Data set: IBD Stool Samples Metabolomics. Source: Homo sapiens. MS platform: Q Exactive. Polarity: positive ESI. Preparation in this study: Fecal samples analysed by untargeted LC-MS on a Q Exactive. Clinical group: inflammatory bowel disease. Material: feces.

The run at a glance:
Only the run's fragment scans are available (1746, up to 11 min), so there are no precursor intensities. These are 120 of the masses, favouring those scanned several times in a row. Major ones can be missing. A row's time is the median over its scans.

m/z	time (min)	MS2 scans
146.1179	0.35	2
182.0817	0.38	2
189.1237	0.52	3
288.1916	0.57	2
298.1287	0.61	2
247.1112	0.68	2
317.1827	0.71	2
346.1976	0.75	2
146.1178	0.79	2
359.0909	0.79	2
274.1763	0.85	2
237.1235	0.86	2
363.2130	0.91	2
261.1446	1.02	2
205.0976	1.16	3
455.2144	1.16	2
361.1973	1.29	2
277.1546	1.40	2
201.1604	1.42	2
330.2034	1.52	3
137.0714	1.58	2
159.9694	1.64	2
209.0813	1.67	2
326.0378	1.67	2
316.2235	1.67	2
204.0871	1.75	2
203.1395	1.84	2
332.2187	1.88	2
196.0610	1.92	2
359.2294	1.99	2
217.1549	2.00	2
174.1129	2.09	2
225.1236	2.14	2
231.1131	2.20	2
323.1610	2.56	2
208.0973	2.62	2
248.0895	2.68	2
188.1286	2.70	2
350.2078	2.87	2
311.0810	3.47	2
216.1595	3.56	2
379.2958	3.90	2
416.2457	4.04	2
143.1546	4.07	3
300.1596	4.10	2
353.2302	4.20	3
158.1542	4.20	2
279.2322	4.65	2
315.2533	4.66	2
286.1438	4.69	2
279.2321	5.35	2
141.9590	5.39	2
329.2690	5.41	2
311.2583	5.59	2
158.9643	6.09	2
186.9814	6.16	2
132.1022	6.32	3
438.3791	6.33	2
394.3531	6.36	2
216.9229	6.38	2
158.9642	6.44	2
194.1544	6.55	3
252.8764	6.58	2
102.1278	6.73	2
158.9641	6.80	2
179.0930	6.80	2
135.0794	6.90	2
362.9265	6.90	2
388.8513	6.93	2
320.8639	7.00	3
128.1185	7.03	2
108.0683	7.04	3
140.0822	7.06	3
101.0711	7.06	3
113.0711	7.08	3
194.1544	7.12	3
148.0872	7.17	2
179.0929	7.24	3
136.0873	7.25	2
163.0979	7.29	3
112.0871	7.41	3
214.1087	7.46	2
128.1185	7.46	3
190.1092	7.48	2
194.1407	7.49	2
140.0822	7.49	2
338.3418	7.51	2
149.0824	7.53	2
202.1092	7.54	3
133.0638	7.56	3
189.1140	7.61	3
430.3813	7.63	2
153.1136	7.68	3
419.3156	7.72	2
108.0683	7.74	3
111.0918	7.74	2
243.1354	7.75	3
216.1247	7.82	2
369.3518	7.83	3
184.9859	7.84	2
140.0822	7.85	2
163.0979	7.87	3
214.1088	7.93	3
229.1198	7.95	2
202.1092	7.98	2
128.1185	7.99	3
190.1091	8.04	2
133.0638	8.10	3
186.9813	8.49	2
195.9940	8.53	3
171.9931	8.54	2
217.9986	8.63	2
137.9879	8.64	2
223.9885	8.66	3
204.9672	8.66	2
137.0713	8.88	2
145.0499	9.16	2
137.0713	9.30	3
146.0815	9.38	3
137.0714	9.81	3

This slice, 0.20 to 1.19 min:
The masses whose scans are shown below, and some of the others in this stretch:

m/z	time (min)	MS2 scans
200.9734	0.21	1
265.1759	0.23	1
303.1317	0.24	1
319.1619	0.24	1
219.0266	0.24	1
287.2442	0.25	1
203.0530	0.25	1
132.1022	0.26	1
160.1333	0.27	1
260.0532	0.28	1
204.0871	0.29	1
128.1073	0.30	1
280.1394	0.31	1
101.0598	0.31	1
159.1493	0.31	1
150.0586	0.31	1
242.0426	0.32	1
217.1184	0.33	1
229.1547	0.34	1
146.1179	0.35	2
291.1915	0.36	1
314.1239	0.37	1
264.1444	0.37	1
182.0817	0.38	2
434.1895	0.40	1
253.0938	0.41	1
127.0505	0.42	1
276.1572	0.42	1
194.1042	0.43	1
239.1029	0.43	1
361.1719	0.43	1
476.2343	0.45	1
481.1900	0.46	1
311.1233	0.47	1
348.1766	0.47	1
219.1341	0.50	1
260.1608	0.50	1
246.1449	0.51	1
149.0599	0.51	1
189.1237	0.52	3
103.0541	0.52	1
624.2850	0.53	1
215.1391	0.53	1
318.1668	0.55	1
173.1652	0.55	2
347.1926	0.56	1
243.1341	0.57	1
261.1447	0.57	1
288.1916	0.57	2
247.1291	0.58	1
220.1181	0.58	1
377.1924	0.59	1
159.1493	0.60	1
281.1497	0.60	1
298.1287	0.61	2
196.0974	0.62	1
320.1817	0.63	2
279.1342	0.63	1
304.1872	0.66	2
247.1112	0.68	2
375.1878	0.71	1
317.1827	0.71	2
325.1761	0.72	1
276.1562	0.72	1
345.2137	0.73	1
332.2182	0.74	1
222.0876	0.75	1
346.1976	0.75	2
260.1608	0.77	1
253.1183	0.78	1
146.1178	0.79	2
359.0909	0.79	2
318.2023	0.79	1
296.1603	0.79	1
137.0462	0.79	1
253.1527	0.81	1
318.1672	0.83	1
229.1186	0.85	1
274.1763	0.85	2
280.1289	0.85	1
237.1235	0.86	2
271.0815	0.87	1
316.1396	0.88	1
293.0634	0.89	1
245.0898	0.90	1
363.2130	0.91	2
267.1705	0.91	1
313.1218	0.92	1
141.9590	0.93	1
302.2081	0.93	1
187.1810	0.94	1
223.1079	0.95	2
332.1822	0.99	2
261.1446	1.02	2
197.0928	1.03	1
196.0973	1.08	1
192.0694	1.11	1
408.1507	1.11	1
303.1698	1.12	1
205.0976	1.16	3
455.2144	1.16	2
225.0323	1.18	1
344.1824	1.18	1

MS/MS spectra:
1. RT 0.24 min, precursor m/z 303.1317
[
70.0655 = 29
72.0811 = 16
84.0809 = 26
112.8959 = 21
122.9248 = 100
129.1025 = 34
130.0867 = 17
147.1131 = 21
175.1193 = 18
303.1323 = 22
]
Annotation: Best ion formula, uncertain: C11H24KN2O5+. Another ion of the same compound would help confirm this.
Assigned peaks:
  70.0655: C4H8N+
  72.0811: C4H10N+
  84.0809: C5H10N+
  129.1025: C6H13N2O+ loss of C5H11KO4
  130.0867: C6H12NO2+ loss of C5H12KNO3
  147.1131: C6H15N2O2+ loss of C5H9KO3
  303.1323: C11H24KN2O5+ (precursor)

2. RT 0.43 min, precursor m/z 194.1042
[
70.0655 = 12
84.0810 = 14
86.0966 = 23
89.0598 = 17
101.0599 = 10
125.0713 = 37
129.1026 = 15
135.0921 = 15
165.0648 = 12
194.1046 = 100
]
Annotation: Best ion formula, uncertain: C8H12N5O+. The call may need more than this one scan.

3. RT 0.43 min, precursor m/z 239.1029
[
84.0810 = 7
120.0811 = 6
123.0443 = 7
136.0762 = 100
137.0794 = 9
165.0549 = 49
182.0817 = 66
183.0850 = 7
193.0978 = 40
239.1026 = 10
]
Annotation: Level 2: Gly-Tyr | C11H14N2O4 | [M+H]+ | NCC(=O)NC(Cc1ccc(O)cc1)C(=O)O No standard was run, so an isomer is possible.
Assigned peaks:
  84.0810: C5H10N+ loss of C6H5NO4
  120.0811: C8H10N+ phenylalanine immonium
  123.0443: C7H7O2+ loss of C4H8N2O2
  136.0762: C8H10NO+ tyrosine immonium
  165.0549: C9H9O3+ from *C(Cc1ccc(O)cc1)C(=O)O
  182.0817: C9H12NO3+ from *NC(Cc1ccc(O)cc1)C(=O)O
  193.0978: C10H13N2O2+ loss of CH2O2
  239.1026: C11H15N2O4+ (precursor)

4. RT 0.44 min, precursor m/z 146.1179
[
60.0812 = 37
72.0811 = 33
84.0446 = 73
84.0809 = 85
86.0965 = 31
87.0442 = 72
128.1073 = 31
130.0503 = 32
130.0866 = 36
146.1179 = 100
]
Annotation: The ion is C7H16NO2+.
Assigned peaks:
  60.0812: C3H10N+ loss of C4H6O2
  72.0811: C4H10N+ loss of C3H6O2
  84.0446: C4H6NO+
  84.0809: C5H10N+ loss of C2H6O2
  86.0965: C5H12N+ loss of C2H4O2
  87.0442: C4H7O2+ loss of C3H9N
  128.1073: C7H14NO+ loss of H2O
  130.0866: C6H12NO2+ loss of CH4
  146.1179: C7H16NO2+ (precursor)

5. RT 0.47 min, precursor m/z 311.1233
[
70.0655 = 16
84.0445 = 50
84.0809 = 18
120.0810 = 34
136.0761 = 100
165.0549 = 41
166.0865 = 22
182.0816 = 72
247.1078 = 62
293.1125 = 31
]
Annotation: C14H18N2O6, [M+H]+: alpha-Glutamyl-Tyrosine or an isomer (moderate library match). NC(CCC(=O)O)C(=O)NC(Cc1ccc(O)cc1)C(=O)O.
Assigned peaks:
  84.0445: C4H6NO+
  84.0809: C5H10N+
  120.0810: C8H10N+ loss of C6H9NO6
  136.0761: C8H10NO+ loss of C6H9NO5
  165.0549: C9H9O3+ loss of C5H10N2O3
  166.0865: C9H12NO2+ loss of C5H7NO4
  182.0816: C9H12NO3+ loss of C5H7NO3
  247.1078: C13H15N2O3+ loss of CH2O2 + H2O

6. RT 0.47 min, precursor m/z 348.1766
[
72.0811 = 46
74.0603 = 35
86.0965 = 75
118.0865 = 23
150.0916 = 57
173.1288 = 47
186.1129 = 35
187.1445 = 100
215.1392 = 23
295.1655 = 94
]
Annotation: C14H26N3O7+; most likely C14H25N3O7 as [M+H]+. No structure assigned.
Assigned peaks:
  72.0811: C4H10N+
  74.0603: C3H8NO+
  86.0965: C5H12N+
  118.0865: C5H12NO2+
  150.0916: C9H12NO+ loss of C5H14N2O6
  173.1288: C8H17N2O2+ loss of C6H9NO5
  186.1129: C9H16NO3+ loss of C5H10N2O4
  187.1445: C9H19N2O2+ loss of C5H7NO5
  215.1392: C10H19N2O3+ loss of C4H7NO4

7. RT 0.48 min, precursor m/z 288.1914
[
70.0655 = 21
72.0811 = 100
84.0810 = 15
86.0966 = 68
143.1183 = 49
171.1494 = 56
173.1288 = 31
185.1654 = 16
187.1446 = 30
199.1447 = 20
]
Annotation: C13H26N3O4+; most likely C13H25N3O4 as [M+H]+. No structure assigned.
Assigned peaks:
  70.0655: C4H8N+
  72.0811: C4H10N+
  84.0810: C5H10N+
  86.0966: C5H12N+
  143.1183: C7H15N2O+ loss of C6H11NO3
  171.1494: C9H19N2O+ loss of C4H7NO3
  173.1288: C8H17N2O2+ loss of C5H9NO2
  185.1654: C10H21N2O+ loss of C3H5NO3
  187.1446: C9H19N2O2+ loss of C4H7NO2
  199.1447: C10H19N2O2+ loss of C3H7NO2

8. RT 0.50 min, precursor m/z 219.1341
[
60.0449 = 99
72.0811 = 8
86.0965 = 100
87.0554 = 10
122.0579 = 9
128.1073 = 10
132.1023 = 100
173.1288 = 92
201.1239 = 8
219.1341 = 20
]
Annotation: Level 2: Serylleucine | C9H18N2O4 | [M+H]+ | CC(C)CC(NC(=O)C(N)CO)C(=O)O Could also be Ser-Ile (CCC(C)C(NC(=O)C(N)CO)C(=O)O).
Assigned peaks:
  60.0449: C2H6NO+ loss of C7H13NO3
  72.0811: C4H10N+ loss of C5H9NO4
  86.0965: C5H12N+ loss of C4H7NO4
  87.0554: C3H7N2O+ loss of C6H12O3
  128.1073: C7H14NO+ loss of C2H5NO3
  132.1023: C6H14NO2+ loss of C3H5NO2
  173.1288: C8H17N2O2+ loss of CH2O2
  201.1239: C9H17N2O3+ loss of H2O
  219.1341: C9H19N2O4+ (precursor)

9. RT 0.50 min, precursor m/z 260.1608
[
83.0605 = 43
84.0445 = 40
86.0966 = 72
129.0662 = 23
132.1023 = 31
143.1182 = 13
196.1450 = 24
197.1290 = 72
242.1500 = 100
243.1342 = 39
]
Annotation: C11H22N3O4+; most likely C11H21N3O4 as [M+H]+. No structure assigned.
Assigned peaks:
  83.0605: C4H7N2+ loss of C7H15NO4
  84.0445: C4H6NO+ loss of C7H16N2O3
  86.0966: C5H12N+ loss of C6H10N2O4
  129.0662: C5H9N2O2+ loss of C6H13NO2
  132.1023: C6H14NO2+ loss of C5H8N2O2
  143.1182: C7H15N2O+ loss of C4H7NO3
  196.1450: C10H18N3O+ loss of CH2O2 + H2O
  197.1290: C10H17N2O2+ loss of CH5NO2
  242.1500: C11H20N3O3+ loss of H2O
  243.1342: C11H19N2O4+ loss of NH3
Possible structures for C11H21N3O4 [M+H]+ (probability):
  Gln-Ile, CCC(C)C(NC(=O)C(N)CCC(N)=O)C(=O)O, p=10%
  Gln-Leu, CC(C)CC(NC(=O)C(N)CCC(N)=O)C(=O)O, p=6%
  none of these, p=84%

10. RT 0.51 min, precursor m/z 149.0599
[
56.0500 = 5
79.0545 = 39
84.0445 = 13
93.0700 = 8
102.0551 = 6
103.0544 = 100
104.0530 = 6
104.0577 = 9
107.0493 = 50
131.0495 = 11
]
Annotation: C9H9O2+; most likely C9H8O2 as [M+H]+. No structure assigned.
Assigned peaks:
  79.0545: C6H7+ loss of C3H2O2
  93.0700: C7H9+ loss of C2O2
  103.0544: C8H7+ loss of CH2O2
  107.0493: C7H7O+ loss of C2H2O
  131.0495: C9H7O+ loss of H2O

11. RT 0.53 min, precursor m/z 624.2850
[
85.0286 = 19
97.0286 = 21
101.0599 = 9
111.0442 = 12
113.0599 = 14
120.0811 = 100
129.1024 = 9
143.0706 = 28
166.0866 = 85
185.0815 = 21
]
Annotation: Low-mass fragments fit 166.0866 C9H12NO2+, 143.0706 C7H11O3+, 129.1024 C6H13N2O+, 120.0811 C8H10N+, 113.0599 C6H9O2+, 111.0442 C6H7O2+, 101.0599 C5H9O2+, 97.0286 C5H5O2+, 85.0286 C4H5O2+. Ranked ion formulas (unconfirmed): C23H42N7O13+, score 0.12. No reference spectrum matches.

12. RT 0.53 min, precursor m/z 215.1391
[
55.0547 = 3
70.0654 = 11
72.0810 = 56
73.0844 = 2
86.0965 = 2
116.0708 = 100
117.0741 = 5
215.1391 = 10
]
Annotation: C10H18N2O3, seen as [M+H]+. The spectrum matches Valylproline, CC(C)C(N)C(=O)N1CCCC1C(=O)O (MSI level 2).
Assigned peaks:
  55.0547: C4H7+ loss of C6H12N2O3
  70.0654: C4H8N+ pyrrolinium (proline/pyrrolidine immonium)
  72.0810: C4H10N+ valine immonium
  86.0965: C5H12N+ loss of C5H7NO3
  116.0708: C5H10NO2+ from *N1CCCC1C(=O)O
  215.1391: C10H19N2O3+ (precursor)

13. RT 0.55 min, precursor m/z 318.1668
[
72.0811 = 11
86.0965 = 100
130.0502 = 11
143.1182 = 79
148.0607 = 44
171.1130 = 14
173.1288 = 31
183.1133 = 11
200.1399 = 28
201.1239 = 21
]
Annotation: C13H24N3O6+; most likely C13H23N3O6 as [M+H]+. No structure assigned.
Assigned peaks:
  72.0811: C4H10N+
  86.0965: C5H12N+
  130.0502: C5H8NO3+ loss of C8H16N2O3
  143.1182: C7H15N2O+ loss of C6H9NO5
  148.0607: C5H10NO4+ loss of C8H14N2O2
  171.1130: C8H15N2O2+ loss of C5H9NO4
  173.1288: C8H17N2O2+ loss of C5H7NO4
  183.1133: C9H15N2O2+ loss of C4H9NO4
  200.1399: C9H18N3O2+ loss of C4H6O4
  201.1239: C9H17N2O3+ loss of C4H7NO3

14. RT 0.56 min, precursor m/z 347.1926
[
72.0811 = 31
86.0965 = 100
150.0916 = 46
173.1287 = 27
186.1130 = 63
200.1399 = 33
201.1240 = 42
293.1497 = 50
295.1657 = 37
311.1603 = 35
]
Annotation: C14H27N4O6+; most likely C14H26N4O6 as [M+H]+. No structure assigned.
Assigned peaks:
  72.0811: C4H10N+
  86.0965: C5H12N+
  150.0916: C9H12NO+ loss of C5H15N3O5
  173.1287: C8H17N2O2+ loss of C6H10N2O4
  186.1130: C9H16NO3+ loss of C5H11N3O3
  200.1399: C9H18N3O2+ loss of C5H9NO4
  201.1240: C9H17N2O3+ loss of C5H10N2O3

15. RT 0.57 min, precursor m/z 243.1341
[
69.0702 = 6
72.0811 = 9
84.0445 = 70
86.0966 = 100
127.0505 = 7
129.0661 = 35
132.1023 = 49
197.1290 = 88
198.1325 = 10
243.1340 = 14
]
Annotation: Comes out with scan 9, and together they fit one molecule, C11H21N3O4, as [M+H]+ there and [M+H-NH3]+ here. The ion is then C11H19N2O4+.
Assigned peaks:
  69.0702: C5H9+ loss of C6H10N2O4
  72.0811: C4H10N+ loss of C7H9NO4
  84.0445: C4H6NO+ loss of C7H13NO3
  86.0966: C5H12N+ loss of C6H7NO4
  129.0661: C5H9N2O2+ loss of C6H10O2
  132.1023: C6H14NO2+ loss of C5H5NO2
  197.1290: C10H17N2O2+ loss of CH2O2
  243.1340: C11H19N2O4+ (precursor)

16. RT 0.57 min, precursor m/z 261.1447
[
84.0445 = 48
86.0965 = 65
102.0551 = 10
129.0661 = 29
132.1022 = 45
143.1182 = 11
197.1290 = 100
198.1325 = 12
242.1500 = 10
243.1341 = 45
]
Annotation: The ion is C11H21N2O5+.
Assigned peaks:
  84.0445: C4H6NO+ loss of C7H15NO4
  86.0965: C5H12N+ loss of C6H9NO5
  102.0551: C4H8NO2+ loss of C7H13NO3
  129.0661: C5H9N2O2+ loss of C6H12O3
  132.1022: C6H14NO2+ loss of C5H7NO3
  143.1182: C7H15N2O+ loss of C4H6O4
  197.1290: C10H17N2O2+ loss of CH2O2 + H2O
  243.1341: C11H19N2O4+ loss of H2O

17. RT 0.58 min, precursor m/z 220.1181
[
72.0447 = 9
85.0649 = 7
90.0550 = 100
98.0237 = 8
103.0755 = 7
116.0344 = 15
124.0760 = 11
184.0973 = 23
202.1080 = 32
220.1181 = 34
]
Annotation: [M+H]+ of pantothenic acid (C9H17NO5); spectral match. CC(C)(CO)C(O)C(=O)NCCC(=O)O.
Assigned peaks:
  72.0447: C3H6NO+ loss of C6H12O4
  85.0649: C5H9O+ loss of C4H9NO4
  90.0550: C3H8NO2+ loss of C6H10O3
  98.0237: C4H4NO2+
  103.0755: C5H11O2+ from *C(O)C(C)(C)CO
  116.0344: C4H6NO3+ from *C(=O)NCCC(=O)O
  124.0760: C7H10NO+
  184.0973: C9H14NO3+ loss of 2 H2O
  202.1080: C9H16NO4+ loss of H2O
  220.1181: C9H18NO5+ (precursor)

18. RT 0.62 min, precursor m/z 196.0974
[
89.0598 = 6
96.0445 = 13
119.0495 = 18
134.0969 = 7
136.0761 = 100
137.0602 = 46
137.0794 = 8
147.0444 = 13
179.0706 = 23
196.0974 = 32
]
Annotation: Tentative: Tyrosine methyl ester (C10H13NO3, [M+H]+), COC(=O)C(N)Cc1ccc(O)cc1, or a close isomer.
Assigned peaks:
  119.0495: C8H7O+ loss of C2H7NO2
  136.0761: C8H10NO+ loss of C2H4O2
  137.0602: C8H9O2+ loss of C2H5NO
  147.0444: C9H7O2+
  179.0706: C10H11O3+ loss of NH3
  196.0974: C10H14NO3+ (precursor)

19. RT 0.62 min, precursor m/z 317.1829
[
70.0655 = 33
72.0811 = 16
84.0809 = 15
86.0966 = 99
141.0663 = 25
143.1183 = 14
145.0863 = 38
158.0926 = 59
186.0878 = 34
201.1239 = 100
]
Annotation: C13H25N4O5+; most likely C13H24N4O5 as [M+H]+. No structure assigned.
Assigned peaks:
  70.0655: C4H8N+
  72.0811: C4H10N+
  84.0809: C5H10N+
  86.0966: C5H12N+
  141.0663: C6H9N2O2+ loss of C7H16N2O3
  143.1183: C7H15N2O+ loss of C6H10N2O4
  145.0863: C7H13O3+ loss of C6H12N4O2
  158.0926: C6H12N3O2+ loss of C7H13NO3
  186.0878: C7H12N3O3+ loss of C6H13NO2
  201.1239: C9H17N2O3+ loss of C4H8N2O2

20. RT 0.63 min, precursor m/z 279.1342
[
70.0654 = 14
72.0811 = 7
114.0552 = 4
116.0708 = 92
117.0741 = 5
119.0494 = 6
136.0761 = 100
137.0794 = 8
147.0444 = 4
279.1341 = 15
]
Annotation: [M+H]+ of tyrosyl-proline (C14H18N2O4); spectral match. NC(Cc1ccc(O)cc1)C(=O)N1CCCC1C(=O)O.
Assigned peaks:
  70.0654: C4H8N+ pyrrolinium (proline/pyrrolidine immonium)
  72.0811: C4H10N+
  114.0552: C5H8NO2+ from *N1CCCC1C(=O)O
  116.0708: C5H10NO2+ from *N1CCCC1C(=O)O
  119.0494: C8H7O+ loss of C6H12N2O3
  136.0761: C8H10NO+ tyrosine immonium
  147.0444: C9H7O2+ loss of C5H12N2O2
  279.1341: C14H19N2O4+ (precursor)

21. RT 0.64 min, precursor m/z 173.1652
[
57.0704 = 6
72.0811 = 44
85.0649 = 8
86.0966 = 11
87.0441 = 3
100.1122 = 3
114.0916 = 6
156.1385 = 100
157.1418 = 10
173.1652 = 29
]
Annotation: C9H21N2O+; most likely C9H20N2O as [M+H]+. No structure assigned.
Assigned peaks:
  57.0704: C4H9+ loss of C5H12N2O
  72.0811: C4H10N+ loss of C5H11NO
  85.0649: C5H9O+ loss of C4H12N2
  86.0966: C5H12N+ loss of C4H9NO
  114.0916: C6H12NO+ loss of C3H9N
  156.1385: C9H18NO+ loss of NH3
  173.1652: C9H21N2O+ (precursor)

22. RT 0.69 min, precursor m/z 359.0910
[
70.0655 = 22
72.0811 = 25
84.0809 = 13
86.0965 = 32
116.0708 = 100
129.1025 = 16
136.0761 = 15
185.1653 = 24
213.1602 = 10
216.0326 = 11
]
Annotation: C14H19N2O7S+; most likely C14H18N2O7S as [M+H]+. No structure assigned.
Assigned peaks:
  70.0655: C4H8N+
  72.0811: C4H10N+
  84.0809: C5H10N+
  86.0965: C5H12N+
  116.0708: C5H10NO2+
  129.1025: C6H13N2O+
  136.0761: C8H10NO+
  216.0326: C8H10NO4S+ loss of C6H9NO3
Possible structures for C14H18N2O7S [M+H]+ (probability):
  NC(Cc1ccc(OS(=O)(=O)O)cc1)C(=O)N1CCCC1C(=O)O (in silico), p=21%
  none of these, p=79%

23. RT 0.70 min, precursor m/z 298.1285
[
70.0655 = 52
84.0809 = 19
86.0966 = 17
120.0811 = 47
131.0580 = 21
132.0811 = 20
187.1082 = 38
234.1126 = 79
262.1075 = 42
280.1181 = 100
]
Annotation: C14H20NO6+; most likely C14H19NO6 as [M+H]+. No structure assigned.
Assigned peaks:
  70.0655: C4H8N+
  84.0809: C5H10N+
  86.0966: C5H12N+
  120.0811: C8H10N+ loss of C6H10O6
  132.0811: C9H10N+ loss of C5H10O6
  234.1126: C13H16NO3+ loss of CH2O2 + H2O
  262.1075: C14H16NO4+ loss of 2 H2O
  280.1181: C14H18NO5+ loss of H2O
Possible structures for C14H19NO6 [M+H]+ (probability):
  O=C(O)C(Cc1ccccc1)NCC1(O)OCC(O)C1O, p=25%
  O=C(O)C(Cc1ccccc1)NCC(=O)C(O)C(O)CO, p=9%
  none of these, p=66%

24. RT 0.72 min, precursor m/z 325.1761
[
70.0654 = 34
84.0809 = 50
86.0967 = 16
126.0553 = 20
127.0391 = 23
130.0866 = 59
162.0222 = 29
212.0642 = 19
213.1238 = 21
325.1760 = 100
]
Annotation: Best ion formula, uncertain: C16H25N2O5+. This scan alone may not settle the call.
Assigned peaks:
  70.0654: C4H8N+
  84.0809: C5H10N+
  86.0967: C5H12N+
  126.0553: C6H8NO2+ loss of C10H17NO3
  127.0391: C6H7O3+ loss of C10H18N2O2
  130.0866: C6H12NO2+ loss of C10H13NO3
  213.1238: C10H17N2O3+ loss of C6H8O2
  325.1760: C16H25N2O5+ (precursor)

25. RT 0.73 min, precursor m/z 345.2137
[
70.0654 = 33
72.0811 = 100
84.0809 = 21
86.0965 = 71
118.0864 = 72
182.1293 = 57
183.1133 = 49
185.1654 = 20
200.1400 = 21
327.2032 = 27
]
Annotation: C15H29N4O5+; most likely C15H28N4O5 as [M+H]+. No structure assigned.
Assigned peaks:
  70.0654: C4H8N+
  72.0811: C4H10N+
  84.0809: C5H10N+
  86.0965: C5H12N+
  118.0864: C5H12NO2+
  182.1293: C9H16N3O+ loss of C6H13NO4
  183.1133: C9H15N2O2+ loss of C6H14N2O3
  185.1654: C10H21N2O+ loss of C5H8N2O4
  200.1400: C9H18N3O2+ loss of C6H11NO3
  327.2032: C15H27N4O4+ loss of H2O

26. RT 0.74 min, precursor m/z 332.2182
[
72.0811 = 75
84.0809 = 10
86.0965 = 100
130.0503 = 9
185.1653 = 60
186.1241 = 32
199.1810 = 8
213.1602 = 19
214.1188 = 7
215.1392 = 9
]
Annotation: C15H30N3O5+; most likely C15H29N3O5 as [M+H]+. No structure assigned.
Assigned peaks:
  72.0811: C4H10N+
  84.0809: C5H10N+
  86.0965: C5H12N+
  130.0503: C5H8NO3+
  185.1653: C10H21N2O+ loss of C5H9NO4
  186.1241: C8H16N3O2+ loss of C7H14O3
  199.1810: C11H23N2O+ loss of C4H7NO4
  213.1602: C11H21N2O2+ loss of C4H9NO3
  214.1188: C9H16N3O3+ loss of C6H14O2
  215.1392: C10H19N2O3+ loss of C5H11NO2
Possible structures for C15H29N3O5 [M+H]+ (probability):
  Leu-Val-Thr, CC(C)CC(N)C(=O)NC(C(=O)NC(C(=O)O)C(C)O)C(C)C, p=9%
  Ile-Val-Thr, CCC(C)C(N)C(=O)NC(C(=O)NC(C(=O)O)C(C)O)C(C)C, p=3%
  none of these, p=88%

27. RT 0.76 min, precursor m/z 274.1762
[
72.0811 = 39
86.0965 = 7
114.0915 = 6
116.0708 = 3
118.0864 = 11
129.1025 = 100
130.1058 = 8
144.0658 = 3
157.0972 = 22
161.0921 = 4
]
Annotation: C12H24N3O4+; most likely C12H23N3O4 as [M+H]+. No structure assigned.
Assigned peaks:
  72.0811: C4H10N+
  86.0965: C5H12N+ loss of C7H12N2O4
  114.0915: C6H12NO+ loss of C6H12N2O3
  118.0864: C5H12NO2+ loss of C7H12N2O2
  129.1025: C6H13N2O+ loss of C6H11NO3
  157.0972: C7H13N2O2+ loss of C5H11NO2
  161.0921: C6H13N2O3+ loss of C6H11NO
Possible structures for C12H23N3O4 [M+H]+ (probability):
  Gly-Val-Val, CC(C)C(NC(=O)C(NC(=O)CN)C(C)C)C(=O)O, p=45%
  Val-Gly-Val, CC(C)C(N)C(=O)NCC(=O)NC(C(=O)O)C(C)C, p=5%
  none of these, p=50%

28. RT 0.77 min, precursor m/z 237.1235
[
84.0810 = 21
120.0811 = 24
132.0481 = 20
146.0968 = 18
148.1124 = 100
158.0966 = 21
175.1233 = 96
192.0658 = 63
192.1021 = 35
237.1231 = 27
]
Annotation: The ion is C12H17N2O3+.
Assigned peaks:
  84.0810: C5H10N+ loss of C7H7NO3
  120.0811: C8H10N+ loss of C4H7NO3
  146.0968: C10H12N+ loss of C2H5NO3
  148.1124: C10H14N+ loss of C2H3NO3
  158.0966: C11H12N+ loss of CH5NO3
  175.1233: C11H15N2+ loss of CH2O3
  192.0658: C10H10NO3+ loss of C2H7N
  192.1021: C11H14NO2+ loss of CH3NO
  237.1231: C12H17N2O3+ (precursor)
Possible structures for C12H18N2O4 [M+H-H2O]+ (probability):
  pyrraline, NC(CCCCn1c(C=O)ccc1CO)C(=O)O, p=15%
  none of these, p=85%

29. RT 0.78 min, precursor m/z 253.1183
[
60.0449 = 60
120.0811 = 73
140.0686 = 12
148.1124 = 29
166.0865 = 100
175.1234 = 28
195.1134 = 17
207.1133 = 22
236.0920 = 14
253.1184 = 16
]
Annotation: Formula C12H16N2O4, ion [M+H]+. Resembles Ser-phe (NC(CO)C(=O)NC(Cc1ccccc1)C(=O)O) but not peak for peak; possibly an isomer.
Assigned peaks:
  60.0449: C2H6NO+ loss of C10H11NO3
  120.0811: C8H10N+ loss of C4H7NO4
  166.0865: C9H12NO2+ loss of C3H5NO2
  195.1134: C10H15N2O2+ loss of C2H2O2
  207.1133: C11H15N2O2+ loss of CH2O2
  253.1184: C12H17N2O4+ (precursor)

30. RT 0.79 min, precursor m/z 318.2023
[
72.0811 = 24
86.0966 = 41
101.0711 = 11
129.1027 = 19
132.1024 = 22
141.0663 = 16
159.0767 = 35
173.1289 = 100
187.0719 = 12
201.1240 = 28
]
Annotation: C14H28N3O5+; most likely C14H27N3O5 as [M+H]+. No structure assigned.
Assigned peaks:
  72.0811: C4H10N+
  86.0966: C5H12N+
  101.0711: C4H9N2O+
  129.1027: C6H13N2O+ loss of C8H15NO4
  132.1024: C6H14NO2+ loss of C8H14N2O3
  141.0663: C6H9N2O2+ loss of C8H19NO3
  159.0767: C6H11N2O3+ loss of C8H17NO2
  173.1289: C8H17N2O2+ loss of C6H11NO3
  187.0719: C7H11N2O4+ loss of C7H17NO
  201.1240: C9H17N2O3+ loss of C5H11NO2
Possible structures for C14H27N3O5 [M+H]+ (probability):
  Thr-Val-Val, CC(C)C(NC(=O)C(NC(=O)C(N)C(C)O)C(C)C)C(=O)O, p=16%
  Ser-Leu-Val, CC(C)CC(NC(=O)C(N)CO)C(=O)NC(C(=O)O)C(C)C, p=3%
  none of these, p=81%

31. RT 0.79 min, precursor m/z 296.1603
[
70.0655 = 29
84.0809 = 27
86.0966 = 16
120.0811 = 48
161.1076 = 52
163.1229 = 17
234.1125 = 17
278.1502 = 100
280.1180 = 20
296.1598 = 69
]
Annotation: Best ion formula, uncertain: C14H22N3O4+. Another ion of the same compound would help confirm this.
Assigned peaks:
  70.0655: C4H8N+
  84.0809: C5H10N+
  86.0966: C5H12N+
  120.0811: C8H10N+ loss of C6H12N2O4
  161.1076: C10H13N2+ loss of C4H9NO4
  163.1229: C10H15N2+ loss of C4H7NO4
  234.1125: C13H16NO3+ loss of CH6N2O
  278.1502: C14H20N3O3+ loss of H2O
  296.1598: C14H22N3O4+ (precursor)

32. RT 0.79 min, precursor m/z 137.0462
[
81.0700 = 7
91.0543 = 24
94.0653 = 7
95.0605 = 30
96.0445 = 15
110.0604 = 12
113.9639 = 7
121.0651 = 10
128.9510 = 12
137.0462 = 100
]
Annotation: Best ion formula, uncertain: C5H5N4O+.

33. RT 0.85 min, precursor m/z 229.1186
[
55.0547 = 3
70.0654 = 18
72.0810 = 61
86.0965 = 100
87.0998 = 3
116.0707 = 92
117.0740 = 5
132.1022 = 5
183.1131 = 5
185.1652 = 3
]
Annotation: C10H17N2O4+; most likely C10H16N2O4 as [M+H]+. No structure assigned. Class: Carboxylic acids and derivatives.
Assigned peaks:
  70.0654: C4H8N+ loss of C6H9NO4
  72.0810: C4H10N+ loss of C6H7NO4
  86.0965: C5H12N+ loss of C5H5NO4
  116.0707: C5H10NO2+ loss of C5H7NO2
  132.1022: C6H14NO2+ loss of C4H3NO2
  183.1131: C9H15N2O2+ loss of CH2O2
Possible structures for C10H16N2O4 [M+H]+ (probability):
  Pyroglutamylvaline, CC(C)C(NC(=O)C1CCC(=O)N1)C(=O)O, p=24%
  Hydroxyprolyl-Proline, O=C(O)C1CCCN1C(=O)C1CC(O)CN1, p=3%
  CC(C)C(N)C(=O)N1C(=O)CCC1C(=O)O, p=3%
  none of these, p=70%

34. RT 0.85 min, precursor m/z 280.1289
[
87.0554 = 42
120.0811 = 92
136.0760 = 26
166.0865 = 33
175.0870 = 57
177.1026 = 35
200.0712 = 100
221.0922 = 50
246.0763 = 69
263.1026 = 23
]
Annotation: [M+H]+, C13H17N3O4, C(N)(CC(N)=O)C(=O)NC(Cc1ccccc1)C(=O)O, asparaginyl-phenylalanine [level 2].
Assigned peaks:
  87.0554: C3H7N2O+ loss of C10H11NO3
  120.0811: C8H10N+ phenylalanine immonium
  166.0865: C9H12NO2+ from *NC(Cc1ccccc1)C(=O)O
  175.0870: C10H11N2O+ loss of C3H7NO3
  177.1026: C10H13N2O+ loss of C3H5NO3
  200.0712: C12H10NO2+
  221.0922: C11H13N2O3+ from *C(N)C(=O)NC(Cc1ccccc1)C(=O)O
  263.1026: C13H15N2O4+ loss of NH3

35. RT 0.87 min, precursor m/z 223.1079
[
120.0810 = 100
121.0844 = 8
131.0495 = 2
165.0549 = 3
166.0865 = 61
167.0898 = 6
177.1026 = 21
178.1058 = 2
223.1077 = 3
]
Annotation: Putatively Glycyl-L-phenylalanine (C11H14N2O3, [M+H]+): NCC(=O)NC(Cc1ccccc1)C(=O)O.
Assigned peaks:
  120.0810: C8H10N+ phenylalanine immonium
  131.0495: C9H7O+ loss of C2H8N2O2
  165.0549: C9H9O3+ loss of C2H6N2
  166.0865: C9H12NO2+ from *NC(Cc1ccccc1)C(=O)O
  177.1026: C10H13N2O+ loss of CH2O2
  223.1077: C11H15N2O3+ (precursor)

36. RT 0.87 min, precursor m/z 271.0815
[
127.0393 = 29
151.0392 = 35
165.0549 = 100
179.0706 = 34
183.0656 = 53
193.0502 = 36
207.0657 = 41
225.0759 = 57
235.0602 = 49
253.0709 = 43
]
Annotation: C12H15O7+; most likely C12H14O7 as [M+H]+. No structure assigned.
Assigned peaks:
  127.0393: C6H7O3+ loss of C6H8O4
  151.0392: C8H7O3+ loss of C4H8O4
  165.0549: C9H9O3+ loss of C3H6O4
  179.0706: C10H11O3+ loss of C2H4O4
  183.0656: C9H11O4+ loss of C3H4O3
  193.0502: C10H9O4+ loss of C2H6O3
  207.0657: C11H11O4+ loss of CH2O2 + H2O
  225.0759: C11H13O5+ loss of CH2O2
  235.0602: C12H11O5+ loss of 2 H2O
  253.0709: C12H13O6+ loss of H2O

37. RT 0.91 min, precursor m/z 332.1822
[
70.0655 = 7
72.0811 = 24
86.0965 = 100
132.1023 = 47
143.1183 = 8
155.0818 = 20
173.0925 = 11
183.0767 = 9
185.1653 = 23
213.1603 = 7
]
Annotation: C14H26N3O6+; most likely C14H25N3O6 as [M+H]+. No structure assigned.
Assigned peaks:
  70.0655: C4H8N+
  72.0811: C4H10N+
  86.0965: C5H12N+
  132.1023: C6H14NO2+
  143.1183: C7H15N2O+ loss of C7H11NO5
  155.0818: C7H11N2O2+ loss of C7H15NO4
  173.0925: C7H13N2O3+ loss of C7H13NO3
  183.0767: C8H11N2O3+ loss of C6H15NO3
  185.1653: C10H21N2O+ loss of C4H5NO5
  213.1603: C11H21N2O2+ loss of C3H5NO4

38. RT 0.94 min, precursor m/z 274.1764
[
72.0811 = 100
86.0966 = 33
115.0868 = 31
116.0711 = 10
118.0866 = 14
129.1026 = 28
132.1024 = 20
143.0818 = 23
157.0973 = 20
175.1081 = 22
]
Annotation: C12H24N3O4+; most likely C12H23N3O4 as [M+H]+. No structure assigned.
Assigned peaks:
  72.0811: C4H10N+
  86.0966: C5H12N+ loss of C7H12N2O4
  115.0868: C5H11N2O+ loss of C7H13NO3
  116.0711: C5H10NO2+ loss of C7H14N2O2
  118.0866: C5H12NO2+ loss of C7H12N2O2
  129.1026: C6H13N2O+ loss of C6H11NO3
  132.1024: C6H14NO2+ loss of C6H10N2O2
  143.0818: C6H11N2O2+ loss of C6H13NO2
  157.0973: C7H13N2O2+ loss of C5H11NO2
  175.1081: C7H15N2O3+ loss of C5H9NO

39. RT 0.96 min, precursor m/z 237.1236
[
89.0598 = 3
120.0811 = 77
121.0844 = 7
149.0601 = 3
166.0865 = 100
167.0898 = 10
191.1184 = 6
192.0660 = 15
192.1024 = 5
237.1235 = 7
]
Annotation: The ion is C12H17N2O3+. Class: Carboxylic acids and derivatives.
Assigned peaks:
  120.0811: C8H10N+ loss of C4H7NO3
  166.0865: C9H12NO2+ loss of C3H5NO
  191.1184: C11H15N2O+ loss of CH2O2
  192.0660: C10H10NO3+ loss of C2H7N
  192.1024: C11H14NO2+ loss of CH3NO
  237.1235: C12H17N2O3+ (precursor)
Possible structures for C12H16N2O3 [M+H]+ (probability):
  Ala-phe, CC(N)C(=O)NC(Cc1ccccc1)C(=O)O, p=29%
  2-(ethylcarbamoylamino)-3-phenylpropanoic acid, CCNC(=O)NC(Cc1ccccc1)C(=O)O, p=8%
  beta-Ala-Phe, NCCC(=O)NC(Cc1ccccc1)C(=O)O, p=3%
  none of these, p=60%

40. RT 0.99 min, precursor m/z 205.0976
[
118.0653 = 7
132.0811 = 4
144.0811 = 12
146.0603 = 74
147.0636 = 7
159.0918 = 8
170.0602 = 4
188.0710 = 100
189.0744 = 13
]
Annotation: Putatively Tryptophan (C11H12N2O2, [M+H]+): NC(Cc1c[nH]c2ccccc12)C(=O)O Alternative with the same formula: O=C(O)CNCc1c[nH]c2ccccc12.
Assigned peaks:
  118.0653: C8H8N+ loss of C3H5NO2
  132.0811: C9H10N+ loss of C2H3NO2
  144.0811: C10H10N+ loss of CH3NO2
  146.0603: C9H8NO+ loss of C2H5NO
  159.0918: C10H11N2+ loss of CH2O2
  170.0602: C11H8NO+ loss of H2O + NH3
  188.0710: C11H10NO2+ loss of NH3

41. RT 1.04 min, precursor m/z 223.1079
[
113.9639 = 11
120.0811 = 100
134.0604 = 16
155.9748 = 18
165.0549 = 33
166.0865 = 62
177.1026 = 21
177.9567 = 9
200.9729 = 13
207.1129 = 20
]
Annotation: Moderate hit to Glycyl-L-phenylalanine, NCC(=O)NC(Cc1ccccc1)C(=O)O; C11H14N2O3 as [M+H]+. The formula is firmer than the structure.
Assigned peaks:
  120.0811: C8H10N+ loss of C3H5NO3
  134.0604: C8H8NO+ loss of C3H7NO2
  165.0549: C9H9O3+ loss of C2H6N2
  166.0865: C9H12NO2+ loss of C2H3NO
  177.1026: C10H13N2O+ loss of CH2O2

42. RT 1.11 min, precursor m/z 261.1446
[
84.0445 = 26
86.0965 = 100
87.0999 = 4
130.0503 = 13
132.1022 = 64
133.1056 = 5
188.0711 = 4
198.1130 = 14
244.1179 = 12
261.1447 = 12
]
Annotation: gamma-Glutamylleucine, C11H20N2O5, [M+H]+, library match (level 2). SMILES C(CC(=O)NC(CC(C)C)C(=O)O)C(N)C(=O)O A positional isomer or stereoisomer could give the same spectrum.
Assigned peaks:
  84.0445: C4H6NO+ loss of C7H15NO4
  86.0965: C5H12N+ loss of C6H9NO5
  130.0503: C5H8NO3+ loss of C6H13NO2
  132.1022: C6H14NO2+ loss of C5H7NO3
  198.1130: C10H16NO3+ loss of CH5NO2
  244.1179: C11H18NO5+ loss of NH3
  261.1447: C11H21N2O5+ (precursor)

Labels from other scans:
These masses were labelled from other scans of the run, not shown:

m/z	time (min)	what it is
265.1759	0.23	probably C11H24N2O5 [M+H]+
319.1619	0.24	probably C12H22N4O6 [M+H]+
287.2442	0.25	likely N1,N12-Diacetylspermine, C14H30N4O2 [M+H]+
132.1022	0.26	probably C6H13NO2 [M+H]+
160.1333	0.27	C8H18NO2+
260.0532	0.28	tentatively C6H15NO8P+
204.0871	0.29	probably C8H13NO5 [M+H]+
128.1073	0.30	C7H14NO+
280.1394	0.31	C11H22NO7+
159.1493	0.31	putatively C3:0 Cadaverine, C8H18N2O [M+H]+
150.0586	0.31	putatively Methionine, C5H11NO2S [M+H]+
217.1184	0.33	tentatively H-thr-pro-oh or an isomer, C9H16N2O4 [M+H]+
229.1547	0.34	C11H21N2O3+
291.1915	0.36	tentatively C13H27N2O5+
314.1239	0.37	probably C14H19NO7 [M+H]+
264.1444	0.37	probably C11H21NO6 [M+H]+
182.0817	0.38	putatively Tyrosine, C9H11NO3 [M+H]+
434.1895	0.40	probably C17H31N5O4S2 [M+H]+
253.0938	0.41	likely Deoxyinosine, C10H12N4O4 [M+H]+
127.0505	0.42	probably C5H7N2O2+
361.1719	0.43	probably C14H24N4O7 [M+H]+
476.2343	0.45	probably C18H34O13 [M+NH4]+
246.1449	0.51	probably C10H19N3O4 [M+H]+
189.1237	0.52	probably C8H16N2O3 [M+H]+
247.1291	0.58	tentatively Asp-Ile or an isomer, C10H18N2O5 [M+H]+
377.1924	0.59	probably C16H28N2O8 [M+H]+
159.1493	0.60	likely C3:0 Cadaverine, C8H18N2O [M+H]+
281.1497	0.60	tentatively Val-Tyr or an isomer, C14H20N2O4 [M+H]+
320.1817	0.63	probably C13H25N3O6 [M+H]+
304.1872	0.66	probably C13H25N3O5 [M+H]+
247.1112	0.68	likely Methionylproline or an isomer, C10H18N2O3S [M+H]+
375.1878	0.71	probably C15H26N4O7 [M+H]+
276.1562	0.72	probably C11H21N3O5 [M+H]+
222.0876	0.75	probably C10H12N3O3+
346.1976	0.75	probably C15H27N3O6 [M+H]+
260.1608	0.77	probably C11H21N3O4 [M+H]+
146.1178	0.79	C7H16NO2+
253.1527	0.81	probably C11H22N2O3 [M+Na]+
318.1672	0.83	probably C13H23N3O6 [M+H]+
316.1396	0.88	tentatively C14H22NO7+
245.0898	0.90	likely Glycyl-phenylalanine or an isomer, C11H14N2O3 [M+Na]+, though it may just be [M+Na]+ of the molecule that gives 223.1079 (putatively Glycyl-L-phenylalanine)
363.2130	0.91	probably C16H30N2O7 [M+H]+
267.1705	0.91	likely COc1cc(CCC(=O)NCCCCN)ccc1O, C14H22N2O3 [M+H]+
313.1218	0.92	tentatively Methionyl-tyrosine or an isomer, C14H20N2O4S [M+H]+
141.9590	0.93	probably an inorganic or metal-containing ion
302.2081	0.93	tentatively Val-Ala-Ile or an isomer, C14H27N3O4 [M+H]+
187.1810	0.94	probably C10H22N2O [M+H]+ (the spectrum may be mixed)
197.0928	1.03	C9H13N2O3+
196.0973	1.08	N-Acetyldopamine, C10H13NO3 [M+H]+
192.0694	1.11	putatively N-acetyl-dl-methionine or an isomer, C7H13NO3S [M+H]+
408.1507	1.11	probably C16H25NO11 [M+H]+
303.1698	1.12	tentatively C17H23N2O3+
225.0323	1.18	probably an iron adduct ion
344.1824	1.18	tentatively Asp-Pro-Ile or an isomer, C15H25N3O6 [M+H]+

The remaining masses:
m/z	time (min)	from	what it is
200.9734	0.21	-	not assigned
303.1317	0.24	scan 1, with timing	probably [M+K]+ of the molecule that gives 265.1759 (C11H24N2O5)
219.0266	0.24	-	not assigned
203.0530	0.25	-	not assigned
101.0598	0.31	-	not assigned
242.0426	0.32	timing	probably [M+K]+ of the molecule that gives 204.0871 (C8H13NO5)
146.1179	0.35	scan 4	C7H16NO2+
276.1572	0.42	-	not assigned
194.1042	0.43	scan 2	tentatively C8H12N5O+
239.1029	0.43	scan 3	putatively Gly-Tyr, C11H14N2O4 [M+H]+
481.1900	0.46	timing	probably [M+Na]+ of the molecule that gives 476.2343 (C18H34O13)
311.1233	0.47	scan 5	tentatively alpha-Glutamyl-Tyrosine or an isomer, C14H18N2O6 [M+H]+
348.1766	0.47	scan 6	probably C14H25N3O7 [M+H]+
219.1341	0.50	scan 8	putatively Serylleucine or an isomer, C9H18N2O4 [M+H]+
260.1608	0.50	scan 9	probably C11H21N3O4 [M+H]+
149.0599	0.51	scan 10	probably C9H8O2 [M+H]+
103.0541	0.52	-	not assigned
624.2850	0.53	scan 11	not assigned
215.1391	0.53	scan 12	putatively Valylproline, C10H18N2O3 [M+H]+
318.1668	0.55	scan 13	probably C13H23N3O6 [M+H]+
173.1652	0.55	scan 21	probably C9H20N2O [M+H]+
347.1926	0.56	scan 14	probably C14H26N4O6 [M+H]+
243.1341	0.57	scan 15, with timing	probably [M+H-NH3]+ of the molecule that gives 260.1608 (C11H21N3O4)
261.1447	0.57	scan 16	C11H21N2O5+
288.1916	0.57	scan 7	probably C13H25N3O4 [M+H]+
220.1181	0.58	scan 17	putatively pantothenic acid, C9H17NO5 [M+H]+
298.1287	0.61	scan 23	probably C14H19NO6 [M+H]+
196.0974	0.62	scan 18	tentatively Tyrosine methyl ester or an isomer, C10H13NO3 [M+H]+
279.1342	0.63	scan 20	putatively tyrosyl-proline, C14H18N2O4 [M+H]+
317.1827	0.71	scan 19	probably C13H24N4O5 [M+H]+
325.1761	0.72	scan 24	tentatively C16H25N2O5+
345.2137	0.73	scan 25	probably C15H28N4O5 [M+H]+
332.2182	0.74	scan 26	probably C15H29N3O5 [M+H]+
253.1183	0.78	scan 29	tentatively Ser-phe or an isomer, C12H16N2O4 [M+H]+
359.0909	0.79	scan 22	probably C14H18N2O7S [M+H]+
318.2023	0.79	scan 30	probably C14H27N3O5 [M+H]+
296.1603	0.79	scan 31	tentatively C14H22N3O4+
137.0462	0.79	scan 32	tentatively C5H5N4O+
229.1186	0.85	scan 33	probably C10H16N2O4 [M+H]+
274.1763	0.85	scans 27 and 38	probably C12H23N3O4 [M+H]+
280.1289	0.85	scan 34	putatively asparaginyl-phenylalanine, C13H17N3O4 [M+H]+
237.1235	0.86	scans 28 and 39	C12H17N2O3+
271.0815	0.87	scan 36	probably C12H14O7 [M+H]+
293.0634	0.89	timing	probably [M+Na]+ of the molecule that gives 271.0815 (C12H14O7)
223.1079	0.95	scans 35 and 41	putatively Glycyl-L-phenylalanine, C11H14N2O3 [M+H]+
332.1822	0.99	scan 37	probably C14H25N3O6 [M+H]+
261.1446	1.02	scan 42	putatively gamma-Glutamylleucine or an isomer, C11H20N2O5 [M+H]+
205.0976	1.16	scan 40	putatively Tryptophan or an isomer, C11H12N2O2 [M+H]+
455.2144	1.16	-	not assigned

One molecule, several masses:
- At 0.23 min, 2 masses probably come from one molecule, C11H24N2O5: 265.1759 [M+H]+ and 303.1317 [M+K]+.
- At 0.29 min, 2 masses probably come from one molecule, C8H13NO5: 204.0871 [M+H]+ and 242.0426 [M+K]+.
- At 0.45 min, 2 masses probably come from one molecule, C18H34O13: 476.2343 [M+NH4]+ and 481.1900 [M+Na]+.
- At 0.50 min, 2 masses probably come from one molecule, C11H21N3O4: 260.1608 [M+H]+ and 243.1341 [M+H-NH3]+.
- At 0.87 min, 2 masses probably come from one molecule, C12H14O7: 271.0815 [M+H]+ and 293.0634 [M+Na]+.